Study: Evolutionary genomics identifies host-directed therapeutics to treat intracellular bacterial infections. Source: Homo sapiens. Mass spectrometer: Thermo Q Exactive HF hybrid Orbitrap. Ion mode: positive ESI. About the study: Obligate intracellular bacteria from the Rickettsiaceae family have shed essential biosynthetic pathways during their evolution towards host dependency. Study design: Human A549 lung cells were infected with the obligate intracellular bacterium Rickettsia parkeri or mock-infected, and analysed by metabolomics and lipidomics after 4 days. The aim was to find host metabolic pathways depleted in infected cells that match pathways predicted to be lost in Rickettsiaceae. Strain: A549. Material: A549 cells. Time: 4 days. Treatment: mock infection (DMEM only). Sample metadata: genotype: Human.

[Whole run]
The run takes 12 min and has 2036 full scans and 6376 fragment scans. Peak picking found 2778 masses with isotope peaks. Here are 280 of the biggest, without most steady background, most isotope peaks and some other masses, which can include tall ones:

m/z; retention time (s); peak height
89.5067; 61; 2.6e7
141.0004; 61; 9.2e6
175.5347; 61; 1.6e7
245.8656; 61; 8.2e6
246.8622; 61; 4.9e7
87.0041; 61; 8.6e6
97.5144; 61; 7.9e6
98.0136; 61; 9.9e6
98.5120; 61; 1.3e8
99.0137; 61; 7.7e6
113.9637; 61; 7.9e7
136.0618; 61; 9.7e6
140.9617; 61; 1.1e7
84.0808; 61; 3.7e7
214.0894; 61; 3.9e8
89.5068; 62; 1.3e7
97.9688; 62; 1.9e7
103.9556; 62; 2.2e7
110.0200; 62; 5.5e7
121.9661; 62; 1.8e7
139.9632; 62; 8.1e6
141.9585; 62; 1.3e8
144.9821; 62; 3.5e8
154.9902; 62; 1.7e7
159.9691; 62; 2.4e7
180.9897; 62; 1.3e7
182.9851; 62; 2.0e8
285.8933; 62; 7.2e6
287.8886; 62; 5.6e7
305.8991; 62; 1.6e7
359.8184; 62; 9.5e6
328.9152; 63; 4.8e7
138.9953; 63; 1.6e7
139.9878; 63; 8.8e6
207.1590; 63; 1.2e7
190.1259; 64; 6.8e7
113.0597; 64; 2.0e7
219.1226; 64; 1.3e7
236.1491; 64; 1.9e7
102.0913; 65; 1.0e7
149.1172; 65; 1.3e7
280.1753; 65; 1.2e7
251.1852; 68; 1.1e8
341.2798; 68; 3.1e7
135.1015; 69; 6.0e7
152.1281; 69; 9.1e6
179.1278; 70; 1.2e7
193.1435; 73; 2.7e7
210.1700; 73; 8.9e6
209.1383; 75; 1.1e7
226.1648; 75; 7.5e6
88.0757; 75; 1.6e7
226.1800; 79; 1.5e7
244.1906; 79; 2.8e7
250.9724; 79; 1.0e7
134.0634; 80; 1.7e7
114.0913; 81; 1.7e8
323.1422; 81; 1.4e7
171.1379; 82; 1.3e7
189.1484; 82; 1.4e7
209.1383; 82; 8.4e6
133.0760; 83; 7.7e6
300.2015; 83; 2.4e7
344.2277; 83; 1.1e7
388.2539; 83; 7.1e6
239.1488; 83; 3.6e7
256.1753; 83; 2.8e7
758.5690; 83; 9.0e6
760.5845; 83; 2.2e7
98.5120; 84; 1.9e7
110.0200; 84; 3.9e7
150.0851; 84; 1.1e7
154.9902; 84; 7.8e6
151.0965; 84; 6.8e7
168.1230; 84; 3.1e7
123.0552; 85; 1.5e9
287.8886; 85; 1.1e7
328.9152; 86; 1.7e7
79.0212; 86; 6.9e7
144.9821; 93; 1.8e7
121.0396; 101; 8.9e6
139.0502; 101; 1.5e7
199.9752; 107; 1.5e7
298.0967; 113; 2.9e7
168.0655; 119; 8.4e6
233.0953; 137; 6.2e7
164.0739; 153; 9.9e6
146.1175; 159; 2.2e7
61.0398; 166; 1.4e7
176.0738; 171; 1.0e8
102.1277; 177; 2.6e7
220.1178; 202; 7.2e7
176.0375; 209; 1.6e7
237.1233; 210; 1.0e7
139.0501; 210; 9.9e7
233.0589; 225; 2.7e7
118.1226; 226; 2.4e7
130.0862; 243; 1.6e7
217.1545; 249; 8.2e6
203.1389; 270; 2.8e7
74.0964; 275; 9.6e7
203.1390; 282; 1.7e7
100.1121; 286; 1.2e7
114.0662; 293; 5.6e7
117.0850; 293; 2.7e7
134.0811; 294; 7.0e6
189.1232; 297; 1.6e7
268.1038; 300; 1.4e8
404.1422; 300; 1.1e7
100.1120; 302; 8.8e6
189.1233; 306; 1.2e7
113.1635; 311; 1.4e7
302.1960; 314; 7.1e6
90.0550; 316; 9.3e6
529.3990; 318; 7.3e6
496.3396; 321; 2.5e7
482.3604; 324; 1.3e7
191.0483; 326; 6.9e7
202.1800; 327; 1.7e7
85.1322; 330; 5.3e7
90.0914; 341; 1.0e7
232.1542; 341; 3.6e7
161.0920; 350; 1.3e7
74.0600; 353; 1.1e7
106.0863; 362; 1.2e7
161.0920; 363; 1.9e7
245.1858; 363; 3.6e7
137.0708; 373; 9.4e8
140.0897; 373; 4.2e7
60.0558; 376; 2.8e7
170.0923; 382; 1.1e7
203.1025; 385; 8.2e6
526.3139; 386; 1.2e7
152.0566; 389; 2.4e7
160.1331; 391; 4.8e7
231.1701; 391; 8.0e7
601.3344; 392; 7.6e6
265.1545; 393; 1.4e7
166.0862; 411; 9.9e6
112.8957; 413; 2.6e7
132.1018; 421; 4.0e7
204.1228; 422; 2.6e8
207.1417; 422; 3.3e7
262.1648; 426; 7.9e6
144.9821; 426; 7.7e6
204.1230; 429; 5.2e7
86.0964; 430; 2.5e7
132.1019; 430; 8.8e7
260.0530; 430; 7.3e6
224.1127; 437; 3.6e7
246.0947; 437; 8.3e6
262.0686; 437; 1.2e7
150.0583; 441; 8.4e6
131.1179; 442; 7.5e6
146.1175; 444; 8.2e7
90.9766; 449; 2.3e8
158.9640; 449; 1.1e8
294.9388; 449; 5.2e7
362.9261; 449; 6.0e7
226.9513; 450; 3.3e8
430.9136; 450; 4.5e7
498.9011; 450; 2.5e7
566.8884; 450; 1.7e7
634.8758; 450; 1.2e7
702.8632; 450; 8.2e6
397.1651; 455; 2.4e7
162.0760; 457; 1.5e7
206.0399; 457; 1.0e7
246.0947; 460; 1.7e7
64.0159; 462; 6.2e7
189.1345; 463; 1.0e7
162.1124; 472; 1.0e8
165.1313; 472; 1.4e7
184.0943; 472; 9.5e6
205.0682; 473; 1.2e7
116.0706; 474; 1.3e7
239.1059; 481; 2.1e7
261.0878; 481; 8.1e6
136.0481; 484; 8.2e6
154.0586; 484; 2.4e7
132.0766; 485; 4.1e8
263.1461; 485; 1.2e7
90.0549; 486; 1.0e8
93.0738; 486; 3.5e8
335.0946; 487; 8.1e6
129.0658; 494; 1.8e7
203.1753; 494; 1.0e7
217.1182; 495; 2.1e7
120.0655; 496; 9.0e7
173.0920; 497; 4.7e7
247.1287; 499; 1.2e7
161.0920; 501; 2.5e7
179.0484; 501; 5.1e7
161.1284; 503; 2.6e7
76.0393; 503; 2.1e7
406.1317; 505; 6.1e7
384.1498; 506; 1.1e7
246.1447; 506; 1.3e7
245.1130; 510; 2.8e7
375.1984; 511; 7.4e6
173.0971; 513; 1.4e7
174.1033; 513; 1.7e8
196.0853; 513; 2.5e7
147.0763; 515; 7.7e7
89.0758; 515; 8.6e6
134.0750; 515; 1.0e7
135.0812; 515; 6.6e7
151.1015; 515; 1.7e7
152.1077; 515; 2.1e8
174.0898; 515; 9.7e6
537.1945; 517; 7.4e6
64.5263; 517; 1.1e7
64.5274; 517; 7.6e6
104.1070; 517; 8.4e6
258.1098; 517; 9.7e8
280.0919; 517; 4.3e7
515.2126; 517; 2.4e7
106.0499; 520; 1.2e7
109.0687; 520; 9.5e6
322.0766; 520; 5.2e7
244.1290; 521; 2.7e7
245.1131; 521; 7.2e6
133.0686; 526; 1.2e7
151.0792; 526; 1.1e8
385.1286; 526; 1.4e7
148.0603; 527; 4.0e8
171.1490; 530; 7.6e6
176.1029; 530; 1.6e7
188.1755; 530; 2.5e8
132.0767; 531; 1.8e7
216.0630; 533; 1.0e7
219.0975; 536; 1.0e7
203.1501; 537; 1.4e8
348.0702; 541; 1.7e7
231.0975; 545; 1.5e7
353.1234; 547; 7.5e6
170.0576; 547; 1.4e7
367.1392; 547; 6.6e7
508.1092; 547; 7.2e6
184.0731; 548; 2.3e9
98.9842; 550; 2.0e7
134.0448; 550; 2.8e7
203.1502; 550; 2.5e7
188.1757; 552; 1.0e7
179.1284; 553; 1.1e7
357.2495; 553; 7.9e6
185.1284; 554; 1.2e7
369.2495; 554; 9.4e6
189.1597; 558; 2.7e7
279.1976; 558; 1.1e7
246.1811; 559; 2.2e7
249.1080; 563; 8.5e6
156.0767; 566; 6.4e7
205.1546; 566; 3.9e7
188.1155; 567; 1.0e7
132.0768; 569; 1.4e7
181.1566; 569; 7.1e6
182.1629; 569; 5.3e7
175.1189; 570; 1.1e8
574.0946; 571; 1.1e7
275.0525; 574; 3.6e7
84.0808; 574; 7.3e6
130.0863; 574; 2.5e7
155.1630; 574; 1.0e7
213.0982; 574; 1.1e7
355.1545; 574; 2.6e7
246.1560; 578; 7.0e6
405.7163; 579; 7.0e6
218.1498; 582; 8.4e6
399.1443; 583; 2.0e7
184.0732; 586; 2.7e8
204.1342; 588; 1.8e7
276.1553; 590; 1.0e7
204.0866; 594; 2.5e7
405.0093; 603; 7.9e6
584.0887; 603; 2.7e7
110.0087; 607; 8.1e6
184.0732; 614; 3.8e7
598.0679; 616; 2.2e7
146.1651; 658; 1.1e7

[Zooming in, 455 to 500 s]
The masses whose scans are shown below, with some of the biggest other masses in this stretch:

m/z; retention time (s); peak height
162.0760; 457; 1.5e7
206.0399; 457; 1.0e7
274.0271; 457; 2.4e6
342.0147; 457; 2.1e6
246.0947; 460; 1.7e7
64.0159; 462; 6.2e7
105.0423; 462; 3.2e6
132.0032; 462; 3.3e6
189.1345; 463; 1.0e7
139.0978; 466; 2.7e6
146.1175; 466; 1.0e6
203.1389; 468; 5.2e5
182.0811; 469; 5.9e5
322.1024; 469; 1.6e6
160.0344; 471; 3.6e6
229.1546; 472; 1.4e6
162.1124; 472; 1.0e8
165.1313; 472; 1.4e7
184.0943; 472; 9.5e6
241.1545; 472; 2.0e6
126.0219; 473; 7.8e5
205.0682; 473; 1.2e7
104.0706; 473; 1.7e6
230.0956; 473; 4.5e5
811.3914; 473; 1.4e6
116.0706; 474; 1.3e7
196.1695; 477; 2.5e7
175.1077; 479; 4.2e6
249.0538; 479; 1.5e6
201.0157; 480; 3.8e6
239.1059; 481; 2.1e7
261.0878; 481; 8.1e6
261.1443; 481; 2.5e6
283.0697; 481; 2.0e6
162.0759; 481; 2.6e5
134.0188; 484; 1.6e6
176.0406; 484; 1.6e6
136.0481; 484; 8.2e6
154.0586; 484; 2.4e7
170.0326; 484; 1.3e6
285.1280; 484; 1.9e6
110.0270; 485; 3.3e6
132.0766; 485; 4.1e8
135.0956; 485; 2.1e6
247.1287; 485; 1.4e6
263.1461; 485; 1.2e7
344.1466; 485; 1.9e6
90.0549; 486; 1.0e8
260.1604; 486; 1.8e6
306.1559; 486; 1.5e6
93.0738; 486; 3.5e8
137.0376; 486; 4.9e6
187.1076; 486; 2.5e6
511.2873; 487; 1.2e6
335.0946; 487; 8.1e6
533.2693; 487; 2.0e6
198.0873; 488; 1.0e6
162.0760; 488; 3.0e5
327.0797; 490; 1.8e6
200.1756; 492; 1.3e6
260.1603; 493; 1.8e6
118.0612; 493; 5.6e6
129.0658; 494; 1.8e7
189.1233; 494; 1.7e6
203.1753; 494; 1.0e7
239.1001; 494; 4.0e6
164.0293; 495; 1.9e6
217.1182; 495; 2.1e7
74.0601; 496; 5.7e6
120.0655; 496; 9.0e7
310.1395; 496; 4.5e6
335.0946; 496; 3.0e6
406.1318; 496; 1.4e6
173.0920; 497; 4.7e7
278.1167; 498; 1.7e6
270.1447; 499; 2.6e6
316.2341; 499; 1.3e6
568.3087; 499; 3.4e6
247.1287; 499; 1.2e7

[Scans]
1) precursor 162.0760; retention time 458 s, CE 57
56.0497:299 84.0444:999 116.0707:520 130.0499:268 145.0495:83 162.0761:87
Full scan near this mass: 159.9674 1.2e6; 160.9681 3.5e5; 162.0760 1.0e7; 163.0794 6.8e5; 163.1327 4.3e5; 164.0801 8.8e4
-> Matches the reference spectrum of Glutamic acid gamma methyl ester. Formula C6H11NO4, ion [M+H]+, structure COC(=O)CCC(N)C(=O)O.

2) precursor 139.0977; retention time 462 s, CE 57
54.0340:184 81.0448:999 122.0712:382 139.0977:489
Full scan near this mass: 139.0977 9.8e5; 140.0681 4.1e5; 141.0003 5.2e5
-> Ion formula C6H11N4+; adduct and structure open. Confidence 1.00. Class: Diazines.

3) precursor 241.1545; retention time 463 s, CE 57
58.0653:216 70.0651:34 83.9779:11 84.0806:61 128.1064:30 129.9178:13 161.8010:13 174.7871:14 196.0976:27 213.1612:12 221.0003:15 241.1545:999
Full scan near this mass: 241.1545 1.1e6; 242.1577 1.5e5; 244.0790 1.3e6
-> Ion formula C12H21N2O3+; adduct and structure open. Confidence 1.00. Class: Carboxylic acids and derivatives.

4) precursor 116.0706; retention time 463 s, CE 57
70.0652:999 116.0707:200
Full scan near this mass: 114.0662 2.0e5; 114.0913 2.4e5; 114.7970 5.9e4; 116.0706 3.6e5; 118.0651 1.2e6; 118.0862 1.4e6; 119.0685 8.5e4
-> Ion formula C5H10NO2+; adduct and structure open. Confidence 1.00. Class: Carboxylic acids and derivatives. May be an in-source fragment.

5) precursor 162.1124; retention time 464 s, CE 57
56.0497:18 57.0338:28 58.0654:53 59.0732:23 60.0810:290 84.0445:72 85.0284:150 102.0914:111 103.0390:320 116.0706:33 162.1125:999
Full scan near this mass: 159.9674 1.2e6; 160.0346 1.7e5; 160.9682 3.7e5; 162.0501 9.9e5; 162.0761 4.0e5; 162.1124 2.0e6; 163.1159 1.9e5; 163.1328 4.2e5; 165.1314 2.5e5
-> Ion formula C7H16NO3+; adduct and structure open. Confidence 1.00. Class: Organonitrogen compounds.

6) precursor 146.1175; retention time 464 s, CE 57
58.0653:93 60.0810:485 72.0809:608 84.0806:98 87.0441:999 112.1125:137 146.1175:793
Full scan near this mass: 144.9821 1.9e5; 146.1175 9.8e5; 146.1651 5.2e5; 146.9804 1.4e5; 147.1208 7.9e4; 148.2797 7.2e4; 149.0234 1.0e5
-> Ion formula C7H16NO2+; adduct and structure open. Confidence 1.00.

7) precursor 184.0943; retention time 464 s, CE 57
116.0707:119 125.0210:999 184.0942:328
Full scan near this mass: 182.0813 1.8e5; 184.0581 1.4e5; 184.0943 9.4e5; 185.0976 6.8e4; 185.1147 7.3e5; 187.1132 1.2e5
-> Ion formula C7H15NNaO3+; adduct and structure open. Confidence 0.96.

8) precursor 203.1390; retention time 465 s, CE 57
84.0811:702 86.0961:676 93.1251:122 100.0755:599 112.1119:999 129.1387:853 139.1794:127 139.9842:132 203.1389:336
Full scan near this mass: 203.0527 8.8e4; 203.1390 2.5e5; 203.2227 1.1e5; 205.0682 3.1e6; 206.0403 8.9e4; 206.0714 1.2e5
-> Ion formula C9H19N2O3+; adduct and structure open. Confidence 1.00. Class: Carboxylic acids and derivatives.

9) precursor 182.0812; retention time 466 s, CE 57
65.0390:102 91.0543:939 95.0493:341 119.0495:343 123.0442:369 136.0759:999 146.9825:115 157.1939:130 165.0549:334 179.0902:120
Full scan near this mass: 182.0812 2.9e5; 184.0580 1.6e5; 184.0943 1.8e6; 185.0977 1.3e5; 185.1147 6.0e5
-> C9H11NO3, seen as [M+H]+. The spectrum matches Tyrosine, NC(Cc1ccc(O)cc1)C(=O)O (MSI level 2). Alternative with the same formula: 3-Hydroxyphenylalanine (NC(Cc1cccc(O)c1)C(=O)O). Class: Carboxylic acids and derivatives.

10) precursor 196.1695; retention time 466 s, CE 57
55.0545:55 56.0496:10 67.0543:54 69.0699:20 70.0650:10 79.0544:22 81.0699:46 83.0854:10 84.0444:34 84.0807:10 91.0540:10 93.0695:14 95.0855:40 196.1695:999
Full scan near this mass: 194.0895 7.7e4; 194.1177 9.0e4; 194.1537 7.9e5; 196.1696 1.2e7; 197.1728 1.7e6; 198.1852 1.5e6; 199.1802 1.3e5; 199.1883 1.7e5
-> Ion C12H22NO+, likely [M+H]+ of C12H21NO; structure open. Confidence 0.75.
Ranked candidates for C12H21NO [M+H]+:
5-[(E)-oct-1-enyl]pyrrolidin-2-one, CCCCCCC=CC1CCC(=O)N1, p=16%
none of these, p=84%

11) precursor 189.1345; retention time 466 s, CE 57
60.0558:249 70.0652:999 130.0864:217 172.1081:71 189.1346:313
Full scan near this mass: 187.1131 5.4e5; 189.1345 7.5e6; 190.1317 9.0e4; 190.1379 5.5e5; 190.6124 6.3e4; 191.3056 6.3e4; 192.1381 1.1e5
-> Likely Arginine methyl ester, COC(=O)C(N)CCCN=C(N)N or a close isomer (C7H16N4O2, [M+H]+). Confidence 0.82. Class: Carboxylic acids and derivatives.

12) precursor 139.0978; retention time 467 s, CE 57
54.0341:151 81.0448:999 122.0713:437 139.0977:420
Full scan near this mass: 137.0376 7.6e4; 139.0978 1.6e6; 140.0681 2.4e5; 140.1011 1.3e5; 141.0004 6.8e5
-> Ion formula C6H11N4+; adduct and structure open. Confidence 1.00. Class: Diazines.

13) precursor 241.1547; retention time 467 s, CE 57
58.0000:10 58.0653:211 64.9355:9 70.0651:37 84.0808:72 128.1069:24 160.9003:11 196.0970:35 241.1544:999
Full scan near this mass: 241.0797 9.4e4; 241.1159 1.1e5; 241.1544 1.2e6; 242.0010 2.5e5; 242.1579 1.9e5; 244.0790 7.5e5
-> Ion formula C12H21N2O3+; adduct and structure open. Confidence 1.00. Class: Carboxylic acids and derivatives.

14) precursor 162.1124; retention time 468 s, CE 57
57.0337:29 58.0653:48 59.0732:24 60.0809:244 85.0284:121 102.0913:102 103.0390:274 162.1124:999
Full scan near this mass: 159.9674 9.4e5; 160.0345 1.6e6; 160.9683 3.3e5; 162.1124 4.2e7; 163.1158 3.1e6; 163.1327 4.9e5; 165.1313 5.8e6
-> Fragments: 103.0390 C4H7O3+, 102.0913 C5H12NO+, 85.0284 C4H5O2+, 60.0809 C3H10N+, 58.0653 C3H8N+, 57.0337 C3H5O+. Ion formula C7H16NO3+; adduct and structure open. Confidence 1.00. Class: Organonitrogen compounds.

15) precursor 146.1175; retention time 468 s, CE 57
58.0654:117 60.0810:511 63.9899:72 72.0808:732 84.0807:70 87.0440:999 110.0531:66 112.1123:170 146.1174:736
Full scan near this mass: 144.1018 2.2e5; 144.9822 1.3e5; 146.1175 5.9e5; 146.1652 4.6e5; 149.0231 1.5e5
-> Assigned product ions: 87.0440 C4H7O2+, 72.0808 C4H10N+. Ion formula C7H16NO2+; adduct and structure open. Confidence 1.00.

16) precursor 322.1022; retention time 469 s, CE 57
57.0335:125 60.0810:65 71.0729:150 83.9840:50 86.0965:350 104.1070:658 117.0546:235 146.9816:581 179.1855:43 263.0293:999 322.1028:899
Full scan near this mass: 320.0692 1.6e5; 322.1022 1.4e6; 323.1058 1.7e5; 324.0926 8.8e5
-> Precursor loses C3H9N to 263.0293. Probably LPC 2:0, C10H22NO7P, as [M+Na]+. Confidence 0.77.

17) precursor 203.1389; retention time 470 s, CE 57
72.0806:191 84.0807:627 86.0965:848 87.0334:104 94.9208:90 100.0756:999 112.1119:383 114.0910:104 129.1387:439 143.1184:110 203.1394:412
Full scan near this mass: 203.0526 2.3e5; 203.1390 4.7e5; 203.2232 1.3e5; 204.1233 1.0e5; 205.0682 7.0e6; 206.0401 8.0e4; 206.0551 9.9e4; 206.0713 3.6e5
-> Ion formula C9H19N2O3+; adduct and structure open. Confidence 1.00. Class: Carboxylic acids and derivatives.

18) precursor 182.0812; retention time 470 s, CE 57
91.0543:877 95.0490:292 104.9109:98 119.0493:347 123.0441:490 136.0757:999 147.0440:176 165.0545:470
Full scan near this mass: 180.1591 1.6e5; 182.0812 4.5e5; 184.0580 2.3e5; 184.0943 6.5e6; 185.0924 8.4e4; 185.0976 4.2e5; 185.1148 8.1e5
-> [M+H]+, C9H11NO3, NC(Cc1ccc(O)cc1)C(=O)O, Tyrosine [level 2]. Compound class: Organic acids and derivatives / Carboxylic acids and derivatives.

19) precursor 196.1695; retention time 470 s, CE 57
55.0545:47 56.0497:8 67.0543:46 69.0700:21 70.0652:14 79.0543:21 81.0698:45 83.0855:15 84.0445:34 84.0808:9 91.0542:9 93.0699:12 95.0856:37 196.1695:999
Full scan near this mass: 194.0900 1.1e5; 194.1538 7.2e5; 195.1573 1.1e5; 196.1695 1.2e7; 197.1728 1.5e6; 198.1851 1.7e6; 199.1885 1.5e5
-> Ion C12H22NO+, likely [M+H]+ of C12H21NO; structure open. Confidence 0.75.
Ranked candidates for C12H21NO [M+H]+:
5-[(E)-oct-1-enyl]pyrrolidin-2-one, CCCCCCC=CC1CCC(=O)N1, p=17%
none of these, p=83%

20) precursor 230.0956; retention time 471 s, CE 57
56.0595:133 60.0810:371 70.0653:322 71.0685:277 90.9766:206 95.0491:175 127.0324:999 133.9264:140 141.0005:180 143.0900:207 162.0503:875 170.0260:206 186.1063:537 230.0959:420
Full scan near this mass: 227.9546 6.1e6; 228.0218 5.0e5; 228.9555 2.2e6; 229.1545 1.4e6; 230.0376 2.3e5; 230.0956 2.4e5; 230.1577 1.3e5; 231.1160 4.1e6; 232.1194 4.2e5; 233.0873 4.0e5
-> Ion formula C9H16N3O2S+; adduct and structure open. Confidence 1.00. Class: Carboxylic acids and derivatives.

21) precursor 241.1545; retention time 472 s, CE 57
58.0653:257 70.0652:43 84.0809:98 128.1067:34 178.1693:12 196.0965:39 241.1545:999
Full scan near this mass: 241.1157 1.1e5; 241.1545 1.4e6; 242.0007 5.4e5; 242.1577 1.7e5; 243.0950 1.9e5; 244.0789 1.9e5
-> Ion formula C12H21N2O3+; adduct and structure open. Confidence 1.00. Class: Carboxylic acids and derivatives.

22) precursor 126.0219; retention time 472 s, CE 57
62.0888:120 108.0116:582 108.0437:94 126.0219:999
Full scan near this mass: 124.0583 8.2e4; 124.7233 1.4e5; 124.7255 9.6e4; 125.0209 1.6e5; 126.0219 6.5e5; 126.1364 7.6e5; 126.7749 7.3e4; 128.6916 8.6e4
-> [M+H]+ of C2H7NO3S: Taurine, NCCS(=O)(=O)O. Confidence 0.90.
Ranked candidates for C2H7NO3S [M+H]+:
Taurine, NCCS(=O)(=O)O, p=90%
none of these, p=10%

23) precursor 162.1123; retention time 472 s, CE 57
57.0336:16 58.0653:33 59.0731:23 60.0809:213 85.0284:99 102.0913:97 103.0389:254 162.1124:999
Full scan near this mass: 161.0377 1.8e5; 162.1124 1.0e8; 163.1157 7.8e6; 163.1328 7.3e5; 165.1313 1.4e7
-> Ion formula C7H16NO3+; adduct and structure open. Confidence 1.00. Class: Organonitrogen compounds.

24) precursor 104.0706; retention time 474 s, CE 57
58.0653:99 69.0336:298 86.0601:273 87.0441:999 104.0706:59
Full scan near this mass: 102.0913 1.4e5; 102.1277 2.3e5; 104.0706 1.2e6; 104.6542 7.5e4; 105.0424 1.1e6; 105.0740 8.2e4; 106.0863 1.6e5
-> Ion formula C4H10NO2+; adduct and structure open. Confidence 1.00.

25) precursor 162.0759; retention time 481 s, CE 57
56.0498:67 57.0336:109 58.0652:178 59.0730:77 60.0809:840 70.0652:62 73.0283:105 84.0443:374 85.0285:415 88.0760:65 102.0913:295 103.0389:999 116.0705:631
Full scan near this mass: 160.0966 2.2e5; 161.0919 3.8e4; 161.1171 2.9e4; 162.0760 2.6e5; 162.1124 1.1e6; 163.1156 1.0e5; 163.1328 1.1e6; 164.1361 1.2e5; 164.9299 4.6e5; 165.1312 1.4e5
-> Precursor loses CH2O2 to 116.0705. [M+H]+ of C6H11NO4; best candidate, uncertain: Glutamic acid gamma methyl ester, COC(=O)CCC(N)C(=O)O. Confidence 0.67. Class: Carboxylic acids and derivatives. The spectrum may be mixed.
Ranked candidates for C6H11NO4 [M+H]+:
Glutamic acid gamma methyl ester, COC(=O)CCC(N)C(=O)O, p=67%
methyl glutamate, COC(=O)C(N)CCC(=O)O, p=3%
none of these, p=30%

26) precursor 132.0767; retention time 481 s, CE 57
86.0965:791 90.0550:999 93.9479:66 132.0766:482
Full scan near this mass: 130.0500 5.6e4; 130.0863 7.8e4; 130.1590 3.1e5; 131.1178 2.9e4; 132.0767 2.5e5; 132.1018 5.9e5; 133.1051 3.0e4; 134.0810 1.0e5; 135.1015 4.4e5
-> Ion C4H10N3O2+, likely [M+H]+ of C4H9N3O2; structure open. Confidence 0.77. Class: Carboxylic acids and derivatives. The spectrum may be mixed.
Ranked candidates for C4H9N3O2 [M+H]+:
Creatine, CN(CC(=O)O)C(=N)N, p=32%
2-carbamimidamidopropanoic acid, CC(NC(=N)N)C(=O)O, p=5%
none of these, p=63%

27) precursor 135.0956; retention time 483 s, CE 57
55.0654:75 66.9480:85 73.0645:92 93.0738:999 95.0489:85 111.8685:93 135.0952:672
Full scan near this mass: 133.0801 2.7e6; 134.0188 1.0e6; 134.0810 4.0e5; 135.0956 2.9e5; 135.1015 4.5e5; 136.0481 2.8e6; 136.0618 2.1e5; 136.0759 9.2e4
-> Formula: undetermined. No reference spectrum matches. The spectrum may be mixed.

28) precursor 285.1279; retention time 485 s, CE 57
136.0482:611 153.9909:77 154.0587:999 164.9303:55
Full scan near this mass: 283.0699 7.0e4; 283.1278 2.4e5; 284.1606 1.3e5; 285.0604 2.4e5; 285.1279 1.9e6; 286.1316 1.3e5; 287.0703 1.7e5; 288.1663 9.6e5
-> Elutes with scan 26, and the two masses fit one molecule, C4H9N3O2, as [M+H]+ there and [2M+Na]+ here. So this ion is probably C8H18N6NaO4+.

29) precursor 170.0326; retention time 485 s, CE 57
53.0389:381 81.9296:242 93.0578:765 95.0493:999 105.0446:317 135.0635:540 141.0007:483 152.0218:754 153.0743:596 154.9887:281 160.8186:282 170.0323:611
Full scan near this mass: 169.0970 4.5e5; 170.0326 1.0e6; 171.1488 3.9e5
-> Elutes with scan 26, and together they fit one molecule, C4H9N3O2, as [M+H]+ there and [M+K]+ here. That would make the ion C4H9KN3O2+.

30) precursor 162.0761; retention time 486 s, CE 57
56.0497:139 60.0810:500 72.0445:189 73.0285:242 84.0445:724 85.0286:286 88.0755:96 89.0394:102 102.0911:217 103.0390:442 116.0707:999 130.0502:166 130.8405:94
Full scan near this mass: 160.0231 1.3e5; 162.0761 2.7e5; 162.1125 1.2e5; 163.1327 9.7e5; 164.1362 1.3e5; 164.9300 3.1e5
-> Precursor loses CH4O to 130.0502, CH2O2 to 116.0707. [M+H]+ of C6H11NO4; best candidate, uncertain: Glutamic acid gamma methyl ester, COC(=O)CCC(N)C(=O)O. Confidence 0.64. Class: Carboxylic acids and derivatives. This scan alone may not settle the call.
Ranked candidates for C6H11NO4 [M+H]+:
Glutamic acid gamma methyl ester, COC(=O)CCC(N)C(=O)O, p=64%
methyl glutamate, COC(=O)C(N)CCC(=O)O, p=3%
none of these, p=33%

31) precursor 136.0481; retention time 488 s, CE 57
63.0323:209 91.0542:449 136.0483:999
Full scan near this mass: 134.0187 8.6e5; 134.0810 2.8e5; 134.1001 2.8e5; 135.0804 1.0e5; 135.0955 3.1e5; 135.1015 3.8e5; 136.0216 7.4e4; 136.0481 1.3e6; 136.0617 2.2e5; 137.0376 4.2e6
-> Ion formula C4H7N3NaO+; adduct and structure open. This ion alone may not settle the call.

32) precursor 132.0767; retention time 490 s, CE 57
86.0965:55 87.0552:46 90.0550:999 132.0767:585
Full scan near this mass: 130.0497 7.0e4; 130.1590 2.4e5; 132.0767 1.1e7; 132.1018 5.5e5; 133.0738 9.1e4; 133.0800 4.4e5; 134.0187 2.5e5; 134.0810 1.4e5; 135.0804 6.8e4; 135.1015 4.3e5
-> Likely Creatine, CN(CC(=O)O)C(=N)N (C4H9N3O2, [M+H]+). Confidence 0.88. Class: Carboxylic acids and derivatives.
Ranked candidates for C4H9N3O2 [M+H]+:
Creatine, CN(CC(=O)O)C(=N)N, p=88%
none of these, p=12%

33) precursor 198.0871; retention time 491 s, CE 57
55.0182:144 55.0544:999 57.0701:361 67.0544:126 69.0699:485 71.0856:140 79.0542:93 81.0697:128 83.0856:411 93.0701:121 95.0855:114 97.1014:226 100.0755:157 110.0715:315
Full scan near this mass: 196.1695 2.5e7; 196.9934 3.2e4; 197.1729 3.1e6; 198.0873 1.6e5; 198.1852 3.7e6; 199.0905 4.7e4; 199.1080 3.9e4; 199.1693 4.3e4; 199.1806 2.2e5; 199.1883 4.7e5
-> Small ions: 110.0715 C5H8N3+, 83.0856 C6H11+, 69.0699 C5H9+, 57.0701 C4H9+, 55.0544 C4H7+. Possible markers: 110.0715 (histidine immonium). Formula: undetermined. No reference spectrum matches. The spectrum may be mixed.

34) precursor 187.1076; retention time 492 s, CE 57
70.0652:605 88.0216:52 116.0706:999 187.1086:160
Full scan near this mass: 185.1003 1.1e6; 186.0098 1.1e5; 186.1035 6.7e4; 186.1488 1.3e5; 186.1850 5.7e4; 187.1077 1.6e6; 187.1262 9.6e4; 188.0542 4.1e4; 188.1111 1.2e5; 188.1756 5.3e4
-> Assigned product ions: 116.0706 C5H10NO2+, 70.0652 C4H8N+. Likely Alanyl-proline, CC(N)C(=O)N1CCCC1C(=O)O or a close isomer (C8H14N2O3, [M+H]+). Confidence 0.74. Class: Carboxylic acids and derivatives.

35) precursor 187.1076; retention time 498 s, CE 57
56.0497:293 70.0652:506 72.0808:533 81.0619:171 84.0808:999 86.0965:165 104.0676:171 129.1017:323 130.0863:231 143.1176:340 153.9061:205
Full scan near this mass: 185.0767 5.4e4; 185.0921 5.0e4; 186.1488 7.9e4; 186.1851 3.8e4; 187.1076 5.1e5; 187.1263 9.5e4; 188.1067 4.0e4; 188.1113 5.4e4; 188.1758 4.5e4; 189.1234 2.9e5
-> Ion formula C8H15N2O3+; adduct and structure open. Confidence 1.00. Class: Carboxylic acids and derivatives.

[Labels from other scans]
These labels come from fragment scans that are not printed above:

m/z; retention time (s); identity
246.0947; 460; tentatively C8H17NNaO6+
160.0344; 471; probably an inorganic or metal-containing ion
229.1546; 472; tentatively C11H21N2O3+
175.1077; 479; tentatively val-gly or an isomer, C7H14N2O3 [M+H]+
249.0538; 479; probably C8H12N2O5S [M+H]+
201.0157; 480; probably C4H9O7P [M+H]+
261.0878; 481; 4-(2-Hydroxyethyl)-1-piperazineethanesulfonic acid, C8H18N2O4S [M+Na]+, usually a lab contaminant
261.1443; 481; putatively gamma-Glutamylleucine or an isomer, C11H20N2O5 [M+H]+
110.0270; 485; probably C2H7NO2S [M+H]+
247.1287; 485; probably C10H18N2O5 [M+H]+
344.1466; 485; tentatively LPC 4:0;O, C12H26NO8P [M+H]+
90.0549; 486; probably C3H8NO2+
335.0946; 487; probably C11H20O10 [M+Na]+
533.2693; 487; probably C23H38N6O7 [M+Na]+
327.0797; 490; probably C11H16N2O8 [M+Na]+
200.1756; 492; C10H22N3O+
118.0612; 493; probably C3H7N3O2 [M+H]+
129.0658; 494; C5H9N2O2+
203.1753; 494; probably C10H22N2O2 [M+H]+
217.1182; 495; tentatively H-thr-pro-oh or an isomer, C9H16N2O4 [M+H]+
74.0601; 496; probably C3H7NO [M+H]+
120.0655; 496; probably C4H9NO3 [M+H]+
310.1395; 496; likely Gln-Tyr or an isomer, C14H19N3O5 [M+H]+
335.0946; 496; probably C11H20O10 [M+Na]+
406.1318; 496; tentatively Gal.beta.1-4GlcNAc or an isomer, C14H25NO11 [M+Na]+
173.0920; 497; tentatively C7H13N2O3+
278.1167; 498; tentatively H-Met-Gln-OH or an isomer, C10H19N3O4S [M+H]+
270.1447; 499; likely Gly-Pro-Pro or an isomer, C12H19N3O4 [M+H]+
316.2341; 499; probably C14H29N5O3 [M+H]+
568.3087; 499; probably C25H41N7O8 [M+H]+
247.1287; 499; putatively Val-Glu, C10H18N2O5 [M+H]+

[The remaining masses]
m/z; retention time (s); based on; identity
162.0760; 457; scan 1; putatively Glutamic acid gamma methyl ester, C6H11NO4 [M+H]+
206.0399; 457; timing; probably [M+2Na-H]+ of the molecule that gives 162.0760 (putatively Glutamic acid gamma methyl ester)
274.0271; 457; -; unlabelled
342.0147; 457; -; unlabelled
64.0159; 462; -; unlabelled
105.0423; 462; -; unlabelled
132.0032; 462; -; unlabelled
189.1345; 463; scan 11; likely Arginine methyl ester or an isomer, C7H16N4O2 [M+H]+
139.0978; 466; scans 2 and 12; C6H11N4+
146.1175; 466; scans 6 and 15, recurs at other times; C7H16NO2+ (perhaps background, or a peak's tail)
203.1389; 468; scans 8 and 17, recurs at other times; C9H19N2O3+ (perhaps background, or a peak's tail)
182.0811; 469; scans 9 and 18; putatively Tyrosine or an isomer, C9H11NO3 [M+H]+
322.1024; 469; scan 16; likely LPC 2:0, C10H22NO7P [M+Na]+, often an added standard
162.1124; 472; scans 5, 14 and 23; C7H16NO3+
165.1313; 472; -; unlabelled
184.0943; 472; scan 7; C7H15NNaO3+
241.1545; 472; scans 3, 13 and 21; C12H21N2O3+
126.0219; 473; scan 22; Taurine, C2H7NO3S [M+H]+
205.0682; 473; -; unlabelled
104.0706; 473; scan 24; C4H10NO2+
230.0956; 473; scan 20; C9H16N3O2S+
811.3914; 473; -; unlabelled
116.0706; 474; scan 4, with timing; C5H10NO2+, probably an in-source fragment of the molecule that gives 184.0943 (C7H15NNaO3+)
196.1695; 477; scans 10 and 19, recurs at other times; probably C12H21NO [M+H]+ (perhaps background, or a peak's tail)
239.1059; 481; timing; probably [M+H]+ of the molecule that gives 261.0878 (C8H18N2O4S), usually a lab contaminant
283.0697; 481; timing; probably [M+2Na-H]+ of the molecule that gives 261.0878 (C8H18N2O4S), usually a lab contaminant
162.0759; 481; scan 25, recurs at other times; tentatively Glutamic acid gamma methyl ester, C6H11NO4 [M+H]+ (the spectrum may be mixed) (perhaps background, or a peak's tail)
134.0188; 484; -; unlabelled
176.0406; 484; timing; probably [M+2Na-H]+ of the molecule that gives 132.0766 (likely Creatine)
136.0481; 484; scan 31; probably C4H7N3NaO+
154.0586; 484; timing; probably [M+Na]+ of the molecule that gives 132.0766 (likely Creatine)
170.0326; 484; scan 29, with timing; probably [M+K]+ of the molecule that gives 132.0766 (likely Creatine)
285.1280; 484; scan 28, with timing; probably [2M+Na]+ of the molecule that gives 132.0766 (likely Creatine)
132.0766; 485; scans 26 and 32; likely Creatine, C4H9N3O2 [M+H]+
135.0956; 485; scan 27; unlabelled
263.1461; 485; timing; probably [2M+H]+ of the molecule that gives 132.0766 (likely Creatine)
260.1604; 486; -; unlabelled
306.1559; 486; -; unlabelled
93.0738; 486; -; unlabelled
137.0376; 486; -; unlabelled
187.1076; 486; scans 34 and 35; likely Alanyl-proline or an isomer, C8H14N2O3 [M+H]+
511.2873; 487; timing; probably [M+H]+ of the molecule that gives 533.2693 (C23H38N6O7)
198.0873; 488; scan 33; unlabelled
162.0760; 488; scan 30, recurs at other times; tentatively Glutamic acid gamma methyl ester, C6H11NO4 [M+H]+ (perhaps background, or a peak's tail)
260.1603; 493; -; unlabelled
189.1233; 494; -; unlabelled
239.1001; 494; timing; probably [M+Na]+ of the molecule that gives 217.1182 (tentatively H-thr-pro-oh or an isomer)
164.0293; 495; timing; probably [M+2Na-H]+ of the molecule that gives 120.0655 (C4H9NO3)

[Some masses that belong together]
- At 457 s, 2 masses probably come from one molecule, putatively Glutamic acid gamma methyl ester (C6H11NO4): 162.0760 [M+H]+ and 206.0399 [M+2Na-H]+.
- At 481 s, 3 masses probably come from one molecule, 4-(2-Hydroxyethyl)-1-piperazineethanesulfonic acid (C8H18N2O4S), usually a lab contaminant: 261.0878 [M+Na]+, 239.1059 [M+H]+ and 283.0697 [M+2Na-H]+.
- At 485 s, 6 masses probably come from one molecule, likely Creatine (C4H9N3O2): 132.0766 [M+H]+, 154.0586 [M+Na]+, 170.0326 [M+K]+, 176.0406 [M+2Na-H]+, 263.1461 [2M+H]+ and 285.1280 [2M+Na]+.
- At 487 s, 2 masses probably come from one molecule, C23H38N6O7: 533.2693 [M+Na]+ and 511.2873 [M+H]+.
- At 495 s, 2 masses probably come from one molecule, tentatively H-thr-pro-oh or an isomer (C9H16N2O4): 217.1182 [M+H]+ and 239.1001 [M+Na]+.
- At 496 s, 2 masses probably come from one molecule, C4H9NO3: 120.0655 [M+H]+ and 164.0293 [M+2Na-H]+.